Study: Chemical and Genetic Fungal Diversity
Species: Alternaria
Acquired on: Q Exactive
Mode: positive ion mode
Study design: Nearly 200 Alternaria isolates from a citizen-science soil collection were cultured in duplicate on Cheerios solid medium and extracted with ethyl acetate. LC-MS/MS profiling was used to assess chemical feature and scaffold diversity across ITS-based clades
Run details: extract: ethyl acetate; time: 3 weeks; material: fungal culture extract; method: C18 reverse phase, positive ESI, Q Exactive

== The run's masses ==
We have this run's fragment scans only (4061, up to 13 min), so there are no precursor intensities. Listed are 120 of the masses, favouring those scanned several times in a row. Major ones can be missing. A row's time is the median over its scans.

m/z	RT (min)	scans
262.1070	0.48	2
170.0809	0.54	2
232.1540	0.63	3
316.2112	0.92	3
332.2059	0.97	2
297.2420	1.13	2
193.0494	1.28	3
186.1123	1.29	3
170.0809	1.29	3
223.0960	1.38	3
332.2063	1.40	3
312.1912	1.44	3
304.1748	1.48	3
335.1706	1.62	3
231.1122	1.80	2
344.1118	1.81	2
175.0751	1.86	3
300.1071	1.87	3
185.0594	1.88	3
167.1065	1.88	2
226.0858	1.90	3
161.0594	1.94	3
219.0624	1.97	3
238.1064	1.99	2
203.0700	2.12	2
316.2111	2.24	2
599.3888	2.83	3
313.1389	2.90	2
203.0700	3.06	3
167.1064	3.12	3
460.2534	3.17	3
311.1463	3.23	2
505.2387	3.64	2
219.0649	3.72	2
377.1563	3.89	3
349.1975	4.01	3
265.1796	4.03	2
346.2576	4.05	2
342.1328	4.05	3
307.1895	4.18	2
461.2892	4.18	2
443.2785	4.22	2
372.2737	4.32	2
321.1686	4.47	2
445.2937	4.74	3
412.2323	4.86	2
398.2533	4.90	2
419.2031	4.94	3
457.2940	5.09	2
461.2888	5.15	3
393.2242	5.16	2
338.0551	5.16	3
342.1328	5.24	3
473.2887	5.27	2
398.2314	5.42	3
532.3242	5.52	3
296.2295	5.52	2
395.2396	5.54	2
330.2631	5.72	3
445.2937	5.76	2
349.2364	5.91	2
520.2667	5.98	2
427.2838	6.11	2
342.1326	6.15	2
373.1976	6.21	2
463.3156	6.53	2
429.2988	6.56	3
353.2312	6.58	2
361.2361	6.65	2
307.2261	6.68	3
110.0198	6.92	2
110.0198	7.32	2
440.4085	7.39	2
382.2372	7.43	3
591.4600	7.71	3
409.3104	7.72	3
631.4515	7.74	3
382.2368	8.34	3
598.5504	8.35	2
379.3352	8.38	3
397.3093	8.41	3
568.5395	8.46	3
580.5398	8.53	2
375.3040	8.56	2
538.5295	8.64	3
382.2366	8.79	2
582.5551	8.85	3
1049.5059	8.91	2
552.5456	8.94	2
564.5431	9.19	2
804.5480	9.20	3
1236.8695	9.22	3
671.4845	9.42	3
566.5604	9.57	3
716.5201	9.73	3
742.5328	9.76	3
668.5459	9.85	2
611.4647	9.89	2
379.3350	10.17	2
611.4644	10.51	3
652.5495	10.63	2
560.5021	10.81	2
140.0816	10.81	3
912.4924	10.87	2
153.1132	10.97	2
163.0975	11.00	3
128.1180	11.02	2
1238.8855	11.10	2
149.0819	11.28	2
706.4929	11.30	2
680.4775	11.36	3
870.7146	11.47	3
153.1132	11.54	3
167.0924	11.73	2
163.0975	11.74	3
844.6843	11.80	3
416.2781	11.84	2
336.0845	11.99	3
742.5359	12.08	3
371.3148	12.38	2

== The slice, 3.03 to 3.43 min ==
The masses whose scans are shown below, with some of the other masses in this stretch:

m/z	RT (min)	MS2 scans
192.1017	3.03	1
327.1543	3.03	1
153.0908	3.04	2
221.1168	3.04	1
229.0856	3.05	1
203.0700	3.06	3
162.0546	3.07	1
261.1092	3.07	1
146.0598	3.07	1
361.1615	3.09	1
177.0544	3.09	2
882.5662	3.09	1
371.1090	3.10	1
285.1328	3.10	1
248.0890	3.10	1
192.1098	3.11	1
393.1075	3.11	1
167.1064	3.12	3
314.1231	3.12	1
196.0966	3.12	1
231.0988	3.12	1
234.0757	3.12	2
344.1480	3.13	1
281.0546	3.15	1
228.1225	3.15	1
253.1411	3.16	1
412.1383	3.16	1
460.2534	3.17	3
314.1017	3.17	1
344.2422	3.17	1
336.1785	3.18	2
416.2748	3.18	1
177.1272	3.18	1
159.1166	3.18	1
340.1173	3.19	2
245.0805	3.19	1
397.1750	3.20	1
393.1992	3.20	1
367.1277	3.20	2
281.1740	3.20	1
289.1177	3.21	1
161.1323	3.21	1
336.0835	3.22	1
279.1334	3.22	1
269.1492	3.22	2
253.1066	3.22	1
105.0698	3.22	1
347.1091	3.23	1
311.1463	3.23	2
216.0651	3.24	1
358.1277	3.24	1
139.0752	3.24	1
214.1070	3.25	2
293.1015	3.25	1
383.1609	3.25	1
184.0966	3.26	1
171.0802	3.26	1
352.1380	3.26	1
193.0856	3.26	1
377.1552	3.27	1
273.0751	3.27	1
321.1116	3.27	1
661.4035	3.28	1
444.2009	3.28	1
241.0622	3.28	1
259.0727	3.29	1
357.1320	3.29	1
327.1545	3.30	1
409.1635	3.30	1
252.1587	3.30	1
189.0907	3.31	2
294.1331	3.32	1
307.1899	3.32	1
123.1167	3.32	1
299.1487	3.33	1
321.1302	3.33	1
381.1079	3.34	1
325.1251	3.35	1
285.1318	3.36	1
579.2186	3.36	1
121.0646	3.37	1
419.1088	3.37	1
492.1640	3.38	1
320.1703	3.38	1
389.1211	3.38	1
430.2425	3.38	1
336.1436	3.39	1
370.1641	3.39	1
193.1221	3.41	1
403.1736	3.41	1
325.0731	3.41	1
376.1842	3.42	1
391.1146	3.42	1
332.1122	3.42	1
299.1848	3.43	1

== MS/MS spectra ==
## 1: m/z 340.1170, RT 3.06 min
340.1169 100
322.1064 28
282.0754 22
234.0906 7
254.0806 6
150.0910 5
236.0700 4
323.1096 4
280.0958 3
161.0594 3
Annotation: Ion C19H18NO5+, likely [M+H]+ of C19H17NO5; structure open. (p = 0.85).
Annotated peaks: m/z 340.1169 precursor | m/z 322.1064 C19H16NO4+ | m/z 282.0754 C16H12NO4+ | m/z 280.0958 C17H14NO3+ | m/z 254.0806 C15H12NO3+ | m/z 236.0700 C15H10NO2+ | m/z 234.0906 C16H12NO+ | m/z 161.0594 C10H9O2+ | m/z 150.0910 C9H12NO+

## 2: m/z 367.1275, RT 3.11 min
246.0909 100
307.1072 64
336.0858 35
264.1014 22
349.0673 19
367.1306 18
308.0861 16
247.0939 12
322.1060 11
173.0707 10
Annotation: Ion C20H19N2O5+, likely [M+H]+ of C20H18N2O5; structure open. (p = 0.93).
Annotated peaks: m/z 367.1306 precursor | m/z 336.0858 C19H14NO5+ | m/z 322.1060 C19H16NO4+ | m/z 307.1072 C18H15N2O3+ | m/z 264.1014 C17H14NO2+ | m/z 246.0909 C17H12NO+ | m/z 173.0707 C10H9N2O+

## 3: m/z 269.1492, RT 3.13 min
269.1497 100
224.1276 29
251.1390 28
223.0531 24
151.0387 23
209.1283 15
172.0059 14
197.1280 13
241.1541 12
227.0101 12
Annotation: Ion C13H21N2O4+, likely [M+H]+ of C13H20N2O4; structure open. This scan alone may not settle the call. (p = 0.80).
Annotated peaks: m/z 269.1497 precursor | m/z 251.1390 C13H19N2O3+ | m/z 241.1541 C12H21N2O3+ | m/z 224.1276 C12H18NO3+ | m/z 209.1283 C11H17N2O2+ | m/z 197.1280 C10H17N2O2+ | m/z 151.0387 C8H7O3+

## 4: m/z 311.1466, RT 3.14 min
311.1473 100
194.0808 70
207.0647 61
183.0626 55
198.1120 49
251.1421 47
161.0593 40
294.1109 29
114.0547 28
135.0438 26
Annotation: Small ions: 114.0547 C5H8NO2+. No confident formula. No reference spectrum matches.

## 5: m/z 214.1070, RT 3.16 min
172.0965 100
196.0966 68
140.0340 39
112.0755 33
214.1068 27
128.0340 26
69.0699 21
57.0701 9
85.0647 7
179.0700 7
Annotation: Ion C10H16NO4+, likely [M+H]+ of C10H15NO4; structure open. (p = 0.94).
Annotated peaks: m/z 214.1068 precursor | m/z 196.0966 C10H14NO3+ | m/z 179.0700 C10H11O3+ | m/z 172.0965 C8H14NO3+ | m/z 140.0340 C6H6NO3+ | m/z 128.0340 C5H6NO3+ | m/z 112.0755 C6H10NO+ | m/z 85.0647 C5H9O+ | m/z 69.0699 C5H9+ | m/z 57.0701 C4H9+

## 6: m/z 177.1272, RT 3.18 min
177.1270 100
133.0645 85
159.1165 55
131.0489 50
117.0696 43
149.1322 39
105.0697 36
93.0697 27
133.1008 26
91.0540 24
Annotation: Ion formula C12H17O+; adduct and structure open. (p = 1.00).
Annotated peaks: m/z 177.1270 precursor | m/z 159.1165 C12H15+ | m/z 149.1322 C11H17+ | m/z 133.1008 C10H13+ | m/z 133.0645 C9H9O+ | m/z 117.0696 C9H9+ | m/z 105.0697 C8H9+ | m/z 93.0697 C7H9+ | m/z 91.0540 C7H7+

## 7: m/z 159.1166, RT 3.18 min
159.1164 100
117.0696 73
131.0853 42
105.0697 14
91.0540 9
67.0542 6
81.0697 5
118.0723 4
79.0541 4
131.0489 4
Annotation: Ion formula C12H15+; adduct and structure open. (p = 1.00).
Annotated peaks: m/z 159.1164 precursor | m/z 131.0853 C10H11+ | m/z 117.0696 C9H9+ | m/z 105.0697 C8H9+ | m/z 91.0540 C7H7+ | m/z 81.0697 C6H9+ | m/z 79.0541 C6H7+ | m/z 67.0542 C5H7+

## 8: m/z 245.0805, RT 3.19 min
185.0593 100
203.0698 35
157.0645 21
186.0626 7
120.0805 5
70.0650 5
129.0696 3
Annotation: Ion formula C14H13O4+; adduct and structure open. (p = 0.99).
Annotated peaks: m/z 203.0698 C12H11O3+ | m/z 185.0593 C12H9O2+ | m/z 157.0645 C11H9O+

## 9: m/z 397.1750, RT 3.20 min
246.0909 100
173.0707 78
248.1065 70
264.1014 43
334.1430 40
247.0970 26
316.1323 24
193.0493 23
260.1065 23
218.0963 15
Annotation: Ion C22H25N2O5+, likely [M+H]+ of C22H24N2O5; structure open. (p = 0.94).
Annotated peaks: m/z 334.1430 C21H20NO3+ | m/z 316.1323 C21H18NO2+ | m/z 264.1014 C17H14NO2+ | m/z 260.1065 C18H14NO+ | m/z 248.1065 C17H14NO+ | m/z 246.0909 C17H12NO+ | m/z 218.0963 C16H12N+ | m/z 193.0493 C10H9O4+ | m/z 173.0707 C10H9N2O+

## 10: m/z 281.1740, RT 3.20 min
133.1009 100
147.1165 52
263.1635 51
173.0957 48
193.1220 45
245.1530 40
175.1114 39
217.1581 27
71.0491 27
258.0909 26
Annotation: Precursor ion composition C16H25O4+; no structure assigned.
Annotated peaks: m/z 263.1635 C16H23O3+ | m/z 245.1530 C16H21O2+ | m/z 217.1581 C15H21O+ | m/z 193.1220 C12H17O2+ | m/z 175.1114 C12H15O+ | m/z 147.1165 C11H15+ | m/z 133.1009 C10H13+ | m/z 71.0491 C4H7O+

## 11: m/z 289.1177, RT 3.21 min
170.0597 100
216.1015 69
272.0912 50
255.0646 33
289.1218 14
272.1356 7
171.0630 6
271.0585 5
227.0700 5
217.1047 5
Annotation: Ion formula C15H17N2O4+; adduct and structure open. (p = 0.96).
Annotated peaks: m/z 272.0912 C15H14NO4+ | m/z 227.0700 C14H11O3+ | m/z 216.1015 C13H14NO2+ | m/z 170.0597 C11H8NO+

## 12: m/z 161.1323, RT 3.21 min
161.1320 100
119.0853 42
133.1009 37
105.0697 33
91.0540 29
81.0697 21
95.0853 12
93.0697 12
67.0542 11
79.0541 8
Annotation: Ion formula C12H17+; adduct and structure open. (p = 0.99).
Annotated peaks: m/z 161.1320 precursor | m/z 133.1009 C10H13+ | m/z 119.0853 C9H11+ | m/z 105.0697 C8H9+ | m/z 95.0853 C7H11+ | m/z 93.0697 C7H9+ | m/z 91.0540 C7H7+ | m/z 81.0697 C6H9+ | m/z 79.0541 C6H7+ | m/z 67.0542 C5H7+

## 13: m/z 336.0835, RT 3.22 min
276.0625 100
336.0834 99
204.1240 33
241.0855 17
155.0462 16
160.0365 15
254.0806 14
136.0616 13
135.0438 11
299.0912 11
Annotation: Ion formula probably C17H15NNaO5+. This ion alone may not settle the call. (p = 0.81).
Annotated peaks: m/z 336.0834 precursor | m/z 299.0912 C17H15O5+ | m/z 276.0625 C15H11NNaO3+ | m/z 254.0806 C15H12NO3+ | m/z 241.0855 C15H13O3+ | m/z 160.0365 C7H7NNaO2+ | m/z 155.0462 C9H8NaO+ | m/z 135.0438 C8H7O2+

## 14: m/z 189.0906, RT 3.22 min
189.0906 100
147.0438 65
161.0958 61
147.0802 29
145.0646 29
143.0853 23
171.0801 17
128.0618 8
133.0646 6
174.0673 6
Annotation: Ion formula C12H13O2+; adduct and structure open. (p = 1.00).
Annotated peaks: m/z 189.0906 precursor | m/z 171.0801 C12H11O+ | m/z 161.0958 C11H13O+ | m/z 147.0802 C10H11O+ | m/z 147.0438 C9H7O2+ | m/z 145.0646 C10H9O+ | m/z 143.0853 C11H11+ | m/z 133.0646 C9H9O+ | m/z 128.0618 C10H8+•

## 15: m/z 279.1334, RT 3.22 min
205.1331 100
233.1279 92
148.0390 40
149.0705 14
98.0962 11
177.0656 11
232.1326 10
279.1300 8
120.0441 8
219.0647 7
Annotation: Ion formula probably C14H19N2O4+. (p = 0.69).
Annotated peaks: m/z 233.1279 C13H17N2O2+ | m/z 219.0647 C12H11O4+ | m/z 205.1331 C12H17N2O+ | m/z 177.0656 C9H9N2O2+ | m/z 149.0705 C8H9N2O+ | m/z 148.0390 C8H6NO2+ | m/z 120.0441 C7H6NO+ | m/z 98.0962 C6H12N+

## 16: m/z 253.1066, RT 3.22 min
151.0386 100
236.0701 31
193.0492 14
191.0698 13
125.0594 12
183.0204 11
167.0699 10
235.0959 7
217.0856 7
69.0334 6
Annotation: Ion C13H17O5+, likely [M+H]+ of C13H16O5; structure open. (p = 0.96).
Annotated peaks: m/z 235.0959 C13H15O4+ | m/z 217.0856 C13H13O3+ | m/z 193.0492 C10H9O4+ | m/z 191.0698 C11H11O3+ | m/z 167.0699 C9H11O3+ | m/z 151.0386 C8H7O3+ | m/z 125.0594 C7H9O2+ | m/z 69.0334 C4H5O+

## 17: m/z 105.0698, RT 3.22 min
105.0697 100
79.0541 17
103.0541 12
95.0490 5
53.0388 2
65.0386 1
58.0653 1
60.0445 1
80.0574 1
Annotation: Ion formula C8H9+; adduct and structure open. (p = 1.00).
Annotated peaks: m/z 105.0697 precursor | m/z 79.0541 C6H7+ | m/z 65.0386 C5H5+ | m/z 53.0388 C4H5+

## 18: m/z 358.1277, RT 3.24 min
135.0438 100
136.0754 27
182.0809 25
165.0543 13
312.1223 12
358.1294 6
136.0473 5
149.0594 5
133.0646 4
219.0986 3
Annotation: Ion C19H20NO6+, likely [M+H]+ of C19H19NO6; structure open. (p = 0.97).
Chance of each structure for C19H19NO6 [M+H]+: O=C(CCc1ccc2c(c1)OCO2)NC(Cc1ccc(O)cc1)C(=O)O (in silico): 10% | other: 90%
Annotated peaks: m/z 358.1294 precursor | m/z 312.1223 C18H18NO4+ | m/z 182.0809 C9H12NO3+ | m/z 165.0543 C9H9O3+ | m/z 149.0594 C9H9O2+ | m/z 136.0754 C8H10NO+ | m/z 135.0438 C8H7O2+

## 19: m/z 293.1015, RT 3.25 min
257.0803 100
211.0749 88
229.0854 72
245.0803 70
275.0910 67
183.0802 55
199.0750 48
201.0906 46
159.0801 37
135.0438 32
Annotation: Ion C15H17O6+, likely [M+H]+ of C15H16O6; structure open. (p = 0.94).
Annotated peaks: m/z 275.0910 C15H15O5+ | m/z 257.0803 C15H13O4+ | m/z 245.0803 C14H13O4+ | m/z 229.0854 C14H13O3+ | m/z 211.0749 C14H11O2+ | m/z 201.0906 C13H13O2+ | m/z 199.0750 C13H11O2+ | m/z 183.0802 C13H11O+ | m/z 159.0801 C11H11O+ | m/z 135.0438 C8H7O2+

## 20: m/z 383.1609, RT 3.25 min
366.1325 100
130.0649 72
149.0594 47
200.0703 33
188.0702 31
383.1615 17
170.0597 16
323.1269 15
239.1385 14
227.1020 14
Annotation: Small ions: 130.0649 C9H8N+. Commonly read as 130.0649 (indole methylene), though other structures fit. No confident formula. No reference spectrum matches.

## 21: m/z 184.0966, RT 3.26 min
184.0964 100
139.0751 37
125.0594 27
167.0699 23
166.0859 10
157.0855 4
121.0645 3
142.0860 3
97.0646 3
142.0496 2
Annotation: Ion formula C9H14NO3+; adduct and structure open. (p = 1.00).
Annotated peaks: m/z 184.0964 precursor | m/z 167.0699 C9H11O3+ | m/z 166.0859 C9H12NO2+ | m/z 157.0855 C8H13O3+ | m/z 142.0860 C7H12NO2+ | m/z 142.0496 C6H8NO3+ | m/z 139.0751 C8H11O2+ | m/z 125.0594 C7H9O2+ | m/z 121.0645 C8H9O+ | m/z 97.0646 C6H9O+

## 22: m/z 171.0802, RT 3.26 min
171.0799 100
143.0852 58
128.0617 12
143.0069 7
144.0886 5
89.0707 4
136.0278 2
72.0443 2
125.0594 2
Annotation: Ion C12H11O+, likely [M+H]+ of C12H10O; structure open. (p = 0.83).
Annotated peaks: m/z 171.0799 precursor | m/z 143.0852 C11H11+ | m/z 128.0617 C10H8+•

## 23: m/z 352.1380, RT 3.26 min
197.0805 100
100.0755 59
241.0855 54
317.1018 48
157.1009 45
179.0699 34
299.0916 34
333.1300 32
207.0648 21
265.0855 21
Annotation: Ion formula C17H22NO7+; adduct and structure open. (p = 0.98).
Annotated peaks: m/z 317.1018 C17H17O6+ | m/z 299.0916 C17H15O5+ | m/z 241.0855 C15H13O3+ | m/z 207.0648 C11H11O4+ | m/z 197.0805 C10H13O4+ | m/z 179.0699 C10H11O3+ | m/z 157.1009 C12H13+

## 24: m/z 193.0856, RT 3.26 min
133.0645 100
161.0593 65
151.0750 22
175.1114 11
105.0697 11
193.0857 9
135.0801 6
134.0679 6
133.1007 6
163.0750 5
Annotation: Level 3: related to the [M+H-H2O]+ ion of Vanylglycol, COc1cc(C(O)CO)ccc1O, with +C2H2 (+26.0157 Da). Ion formula C11H13O3+. The link is tentative.
Annotated peaks: m/z 193.0857 precursor | m/z 163.0750 C10H11O2+ | m/z 161.0593 C10H9O2+ | m/z 151.0750 C9H11O2+ | m/z 133.0645 C9H9O+ | m/z 105.0697 C8H9+

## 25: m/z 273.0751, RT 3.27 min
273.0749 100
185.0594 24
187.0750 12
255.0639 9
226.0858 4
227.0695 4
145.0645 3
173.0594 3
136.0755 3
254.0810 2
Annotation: Ion formula C15H13O5+; adduct and structure open. (p = 0.99).
Annotated peaks: m/z 273.0749 precursor | m/z 255.0639 C15H11O4+ | m/z 227.0695 C14H11O3+ | m/z 187.0750 C12H11O2+ | m/z 185.0594 C12H9O2+ | m/z 173.0594 C11H9O2+ | m/z 145.0645 C10H9O+

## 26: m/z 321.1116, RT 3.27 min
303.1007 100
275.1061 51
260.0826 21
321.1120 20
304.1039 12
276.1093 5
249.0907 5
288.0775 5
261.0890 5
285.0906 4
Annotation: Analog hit: Tetrangomycin | CC1(O)CC(=O)c2c(ccc3c2C(=O)c2cccc(O)c2C3=O)C1 | [M+H]+ | delta -1.9793 | +CH2 -O. Formula C20H16O4, [M+H]+. The scaffold is a hypothesis.
Annotated peaks: m/z 321.1120 precursor | m/z 303.1007 C20H15O3+ | m/z 285.0906 C20H13O2+ | m/z 275.1061 C19H15O2+ | m/z 260.0826 C18H12O2+• | m/z 249.0907 C17H13O2+

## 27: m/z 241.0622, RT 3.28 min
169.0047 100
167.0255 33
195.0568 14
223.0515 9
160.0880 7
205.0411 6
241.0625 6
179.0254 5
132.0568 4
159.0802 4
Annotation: Ion formula C12H14ClO3+; adduct and structure open. (p = 0.99).
Annotated peaks: m/z 241.0625 precursor | m/z 223.0515 C12H12ClO2+ | m/z 205.0411 C12H10ClO+ | m/z 195.0568 C11H12ClO+ | m/z 179.0254 C10H8ClO+ | m/z 169.0047 C8H6ClO2+ | m/z 167.0255 C9H8ClO+ | m/z 159.0802 C11H11O+

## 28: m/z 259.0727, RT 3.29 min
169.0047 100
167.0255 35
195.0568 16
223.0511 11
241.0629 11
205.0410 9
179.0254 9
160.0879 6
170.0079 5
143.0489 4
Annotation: Ion C12H16ClO4+, likely [M+H]+ of C12H15ClO4; structure open. (p = 0.97).
Chance of each structure for C12H15ClO4 [M+H]+: CC(O)C(O)CC1OCc2c1ccc(Cl)c2O (in silico): 13% | other: 87%
Annotated peaks: m/z 241.0629 C12H14ClO3+ | m/z 223.0511 C12H12ClO2+ | m/z 205.0410 C12H10ClO+ | m/z 195.0568 C11H12ClO+ | m/z 179.0254 C10H8ClO+ | m/z 169.0047 C8H6ClO2+ | m/z 167.0255 C9H8ClO+ | m/z 143.0489 C10H7O+

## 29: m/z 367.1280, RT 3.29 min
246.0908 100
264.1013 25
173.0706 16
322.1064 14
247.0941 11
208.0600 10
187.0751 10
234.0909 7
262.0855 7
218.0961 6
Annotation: Ion C20H19N2O5+, likely [M+H]+ of C20H18N2O5; structure open. (p = 0.93).
Annotated peaks: m/z 322.1064 C19H16NO4+ | m/z 264.1013 C17H14NO2+ | m/z 262.0855 C17H12NO2+ | m/z 246.0908 C17H12NO+ | m/z 234.0909 C16H12NO+ | m/z 218.0961 C16H12N+ | m/z 208.0600 C10H10NO4+ | m/z 187.0751 C12H11O2+ | m/z 173.0706 C10H9N2O+

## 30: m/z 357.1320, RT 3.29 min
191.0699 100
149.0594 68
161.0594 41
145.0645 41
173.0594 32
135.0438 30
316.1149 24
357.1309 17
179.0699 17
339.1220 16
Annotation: Ion formula C20H21O6+; adduct and structure open. (p = 1.00).
Annotated peaks: m/z 357.1309 precursor | m/z 339.1220 C20H19O5+ | m/z 191.0699 C11H11O3+ | m/z 179.0699 C10H11O3+ | m/z 173.0594 C11H9O2+ | m/z 161.0594 C10H9O2+ | m/z 149.0594 C9H9O2+ | m/z 145.0645 C10H9O+ | m/z 135.0438 C8H7O2+

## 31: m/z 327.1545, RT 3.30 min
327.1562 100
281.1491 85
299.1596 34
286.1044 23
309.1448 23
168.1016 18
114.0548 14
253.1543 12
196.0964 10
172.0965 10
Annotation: Ion formula C15H23N2O6+; adduct and structure open. (p = 1.00).
Annotated peaks: m/z 327.1562 precursor | m/z 309.1448 C15H21N2O5+ | m/z 299.1596 C14H23N2O5+ | m/z 281.1491 C14H21N2O4+ | m/z 253.1543 C13H21N2O3+ | m/z 196.0964 C10H14NO3+ | m/z 172.0965 C8H14NO3+ | m/z 168.1016 C9H14NO2+ | m/z 114.0548 C5H8NO2+

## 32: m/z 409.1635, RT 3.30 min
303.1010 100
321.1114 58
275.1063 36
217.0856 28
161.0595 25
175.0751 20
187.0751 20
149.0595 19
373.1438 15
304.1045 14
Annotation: Tentative formulas, best first: C16H29N2O8S+, score 0.10. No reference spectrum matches.

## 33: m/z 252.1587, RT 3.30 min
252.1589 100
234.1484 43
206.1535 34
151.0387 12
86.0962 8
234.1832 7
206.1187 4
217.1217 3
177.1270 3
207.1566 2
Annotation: Ion formula probably C14H22NO3+. (p = 0.81).
Annotated peaks: m/z 252.1589 precursor | m/z 234.1484 C14H20NO2+ | m/z 217.1217 C14H17O2+ | m/z 206.1535 C13H20NO+ | m/z 177.1270 C12H17O+ | m/z 151.0387 C8H7O3+ | m/z 86.0962 C5H12N+

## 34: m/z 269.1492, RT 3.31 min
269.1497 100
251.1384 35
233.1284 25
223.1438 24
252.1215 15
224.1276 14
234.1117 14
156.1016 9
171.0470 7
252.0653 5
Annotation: Ion formula C13H21N2O4+; adduct and structure open. (p = 0.97).
Annotated peaks: m/z 269.1497 precursor | m/z 251.1384 C13H19N2O3+ | m/z 234.1117 C13H16NO3+ | m/z 233.1284 C13H17N2O2+ | m/z 224.1276 C12H18NO3+ | m/z 223.1438 C12H19N2O2+ | m/z 156.1016 C8H14NO2+

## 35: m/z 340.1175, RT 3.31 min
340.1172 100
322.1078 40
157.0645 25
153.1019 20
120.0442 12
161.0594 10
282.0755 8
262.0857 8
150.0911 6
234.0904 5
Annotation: Ion formula C19H18NO5+; adduct and structure open. This scan alone may not settle the call. (p = 0.90).
Annotated peaks: m/z 340.1172 precursor | m/z 322.1078 C19H16NO4+ | m/z 282.0755 C16H12NO4+ | m/z 262.0857 C17H12NO2+ | m/z 234.0904 C16H12NO+ | m/z 161.0594 C10H9O2+ | m/z 157.0645 C11H9O+ | m/z 150.0911 C9H12NO+ | m/z 120.0442 C7H6NO+

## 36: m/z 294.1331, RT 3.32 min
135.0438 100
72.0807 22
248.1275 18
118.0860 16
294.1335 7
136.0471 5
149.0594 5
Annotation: Ion C15H20NO5+, likely [M+H]+ of C15H19NO5; structure open. (p = 0.97).
Chance of each structure for C15H19NO5 [M+H]+: CC(C)C(NC(=O)CCc1ccc2c(c1)OCO2)C(=O)O: 45% | other: 55%
Annotated peaks: m/z 294.1335 precursor | m/z 248.1275 C14H18NO3+ | m/z 149.0594 C9H9O2+ | m/z 135.0438 C8H7O2+ | m/z 118.0860 C5H12NO2+ | m/z 72.0807 C4H10N+

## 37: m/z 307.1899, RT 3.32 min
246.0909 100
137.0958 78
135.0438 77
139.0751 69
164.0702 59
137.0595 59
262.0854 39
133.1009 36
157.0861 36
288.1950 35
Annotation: Ion formula C18H27O4+; adduct and structure open. (p = 1.00).
Annotated peaks: m/z 157.0861 C8H13O3+ | m/z 139.0751 C8H11O2+ | m/z 137.0958 C9H13O+ | m/z 137.0595 C8H9O2+ | m/z 135.0438 C8H7O2+ | m/z 133.1009 C10H13+

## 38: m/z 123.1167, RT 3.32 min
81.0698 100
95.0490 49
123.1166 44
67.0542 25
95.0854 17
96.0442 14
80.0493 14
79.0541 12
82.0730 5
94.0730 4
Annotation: Ion formula C9H15+; adduct and structure open. (p = 0.98).
Annotated peaks: m/z 123.1166 precursor | m/z 95.0854 C7H11+ | m/z 81.0698 C6H9+ | m/z 79.0541 C6H7+ | m/z 67.0542 C5H7+

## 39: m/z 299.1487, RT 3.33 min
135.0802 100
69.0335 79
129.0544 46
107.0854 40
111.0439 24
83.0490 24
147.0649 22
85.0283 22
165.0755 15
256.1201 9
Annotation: Ion C15H23O6+, likely [M+H]+ of C15H22O6; structure open. (p = 0.98).
Chance of each structure for C15H22O6 [M+H]+: Cc1ccc(C2OCC(O)C(C(O)C(O)CO)O2)cc1C: 14% | Cc1ccc(C2OC(CO)C(O)C(C(O)CO)O2)cc1C: 11% | Cc1ccc(C2OCC(O)C(C(O)C(O)CO)O2)c(C)c1: 5% | other: 70%
Annotated peaks: m/z 165.0755 C6H13O5+ | m/z 147.0649 C6H11O4+ | m/z 135.0802 C9H11O+ | m/z 129.0544 C6H9O3+ | m/z 111.0439 C6H7O2+ | m/z 107.0854 C8H11+ | m/z 85.0283 C4H5O2+ | m/z 83.0490 C5H7O+ | m/z 69.0335 C4H5O+

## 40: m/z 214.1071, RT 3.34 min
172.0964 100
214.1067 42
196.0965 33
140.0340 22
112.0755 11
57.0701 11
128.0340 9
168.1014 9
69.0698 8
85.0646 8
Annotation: Ion C10H16NO4+, likely [M+H]+ of C10H15NO4; structure open. (p = 0.94).
Annotated peaks: m/z 214.1067 precursor | m/z 196.0965 C10H14NO3+ | m/z 172.0964 C8H14NO3+ | m/z 168.1014 C9H14NO2+ | m/z 140.0340 C6H6NO3+ | m/z 128.0340 C5H6NO3+ | m/z 112.0755 C6H10NO+ | m/z 85.0646 C5H9O+ | m/z 69.0698 C5H9+ | m/z 57.0701 C4H9+

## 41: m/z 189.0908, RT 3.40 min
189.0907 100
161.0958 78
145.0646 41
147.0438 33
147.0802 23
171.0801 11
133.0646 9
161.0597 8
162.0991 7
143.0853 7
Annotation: Ion formula C12H13O2+; adduct and structure open. (p = 1.00).
Annotated peaks: m/z 189.0907 precursor | m/z 171.0801 C12H11O+ | m/z 161.0958 C11H13O+ | m/z 161.0597 C10H9O2+ | m/z 147.0802 C10H11O+ | m/z 147.0438 C9H7O2+ | m/z 145.0646 C10H9O+ | m/z 143.0853 C11H11+ | m/z 133.0646 C9H9O+

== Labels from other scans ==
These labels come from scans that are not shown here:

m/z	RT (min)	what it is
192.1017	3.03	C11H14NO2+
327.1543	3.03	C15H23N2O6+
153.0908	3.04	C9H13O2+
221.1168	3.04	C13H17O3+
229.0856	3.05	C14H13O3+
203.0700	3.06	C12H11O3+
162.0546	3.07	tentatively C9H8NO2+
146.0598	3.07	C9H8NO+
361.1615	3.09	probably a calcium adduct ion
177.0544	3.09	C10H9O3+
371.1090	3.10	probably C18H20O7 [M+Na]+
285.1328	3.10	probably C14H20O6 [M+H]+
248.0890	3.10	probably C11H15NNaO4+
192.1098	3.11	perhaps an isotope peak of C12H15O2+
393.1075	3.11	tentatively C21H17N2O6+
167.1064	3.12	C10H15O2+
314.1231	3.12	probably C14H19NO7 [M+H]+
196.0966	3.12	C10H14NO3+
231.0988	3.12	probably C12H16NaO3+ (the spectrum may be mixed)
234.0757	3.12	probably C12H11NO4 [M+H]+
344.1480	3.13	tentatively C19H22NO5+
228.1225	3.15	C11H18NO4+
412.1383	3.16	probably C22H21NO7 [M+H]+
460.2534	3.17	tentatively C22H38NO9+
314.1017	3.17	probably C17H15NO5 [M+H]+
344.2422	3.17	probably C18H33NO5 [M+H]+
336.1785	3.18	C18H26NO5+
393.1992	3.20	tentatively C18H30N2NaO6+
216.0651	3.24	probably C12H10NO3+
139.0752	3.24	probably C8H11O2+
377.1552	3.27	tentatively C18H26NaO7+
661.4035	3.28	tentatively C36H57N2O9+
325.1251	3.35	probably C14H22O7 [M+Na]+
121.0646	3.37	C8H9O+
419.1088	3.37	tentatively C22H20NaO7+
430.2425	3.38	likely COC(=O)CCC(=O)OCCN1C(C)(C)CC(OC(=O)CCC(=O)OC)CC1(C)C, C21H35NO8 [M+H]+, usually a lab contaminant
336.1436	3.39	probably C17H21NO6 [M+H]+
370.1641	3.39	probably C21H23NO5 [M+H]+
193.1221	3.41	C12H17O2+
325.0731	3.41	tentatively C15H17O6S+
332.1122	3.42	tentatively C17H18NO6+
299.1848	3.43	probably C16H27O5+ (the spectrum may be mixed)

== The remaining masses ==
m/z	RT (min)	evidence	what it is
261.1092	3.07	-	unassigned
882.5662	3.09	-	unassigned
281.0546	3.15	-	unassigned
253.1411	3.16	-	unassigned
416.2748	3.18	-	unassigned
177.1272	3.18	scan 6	C12H17O+
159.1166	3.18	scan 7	C12H15+
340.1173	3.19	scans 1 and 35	probably C19H17NO5 [M+H]+
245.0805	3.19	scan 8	C14H13O4+
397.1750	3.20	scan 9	probably C22H24N2O5 [M+H]+
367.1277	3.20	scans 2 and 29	probably C20H18N2O5 [M+H]+
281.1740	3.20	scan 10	C16H25O4+
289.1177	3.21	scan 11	C15H17N2O4+
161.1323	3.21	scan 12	C12H17+
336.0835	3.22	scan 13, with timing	probably [M+Na]+ of the molecule that gives 314.1017 (C17H15NO5)
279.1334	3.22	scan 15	tentatively C14H19N2O4+
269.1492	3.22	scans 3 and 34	probably C13H20N2O4 [M+H]+
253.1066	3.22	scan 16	probably C13H16O5 [M+H]+
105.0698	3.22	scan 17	C8H9+
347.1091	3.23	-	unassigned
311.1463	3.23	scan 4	unassigned
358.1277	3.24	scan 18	probably C19H19NO6 [M+H]+
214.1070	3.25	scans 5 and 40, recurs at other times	probably C10H15NO4 [M+H]+ (perhaps background, or a peak's tail)
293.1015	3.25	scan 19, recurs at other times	probably C15H16O6 [M+H]+ (perhaps background, or a peak's tail)
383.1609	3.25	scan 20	unassigned
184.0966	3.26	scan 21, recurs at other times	C9H14NO3+ (perhaps background, or a peak's tail)
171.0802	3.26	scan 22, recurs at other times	probably C12H10O [M+H]+ (perhaps background, or a peak's tail)
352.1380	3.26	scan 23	C17H22NO7+
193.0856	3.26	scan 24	C11H13O3+
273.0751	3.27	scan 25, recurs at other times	C15H13O5+ (perhaps background, or a peak's tail)
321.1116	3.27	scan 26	probably C20H16O4 [M+H]+
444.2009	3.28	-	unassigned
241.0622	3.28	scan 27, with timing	probably [M+H-H2O]+ of the molecule that gives 259.0727 (C12H15ClO4)
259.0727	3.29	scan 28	probably C12H15ClO4 [M+H]+
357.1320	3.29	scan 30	C20H21O6+
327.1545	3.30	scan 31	C15H23N2O6+
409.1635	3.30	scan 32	unassigned
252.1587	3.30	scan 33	tentatively C14H22NO3+
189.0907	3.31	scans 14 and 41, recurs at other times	C12H13O2+ (perhaps background, or a peak's tail)
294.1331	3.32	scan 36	probably C15H19NO5 [M+H]+
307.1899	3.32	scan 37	C18H27O4+
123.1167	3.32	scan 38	C9H15+
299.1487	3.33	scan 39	probably C15H22O6 [M+H]+
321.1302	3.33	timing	probably [M+Na]+ of the molecule that gives 299.1487 (C15H22O6)
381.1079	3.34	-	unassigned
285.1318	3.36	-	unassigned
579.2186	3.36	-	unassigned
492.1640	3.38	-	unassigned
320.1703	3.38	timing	probably [M+NH4]+ of the molecule that gives 325.1251 (C14H22O7)
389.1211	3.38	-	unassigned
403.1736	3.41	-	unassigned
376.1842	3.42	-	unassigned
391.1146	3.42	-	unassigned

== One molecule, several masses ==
- At 3.17 min, 2 masses probably come from one molecule, C17H15NO5: 314.1017 [M+H]+ and 336.0835 [M+Na]+.
- At 3.29 min, 2 masses probably come from one molecule, C12H15ClO4: 259.0727 [M+H]+ and 241.0622 [M+H-H2O]+.
- At 3.33 min, 2 masses probably come from one molecule, C15H22O6: 299.1487 [M+H]+ and 321.1302 [M+Na]+.
- At 3.35 min, 2 masses probably come from one molecule, C14H22O7: 325.1251 [M+Na]+ and 320.1703 [M+NH4]+.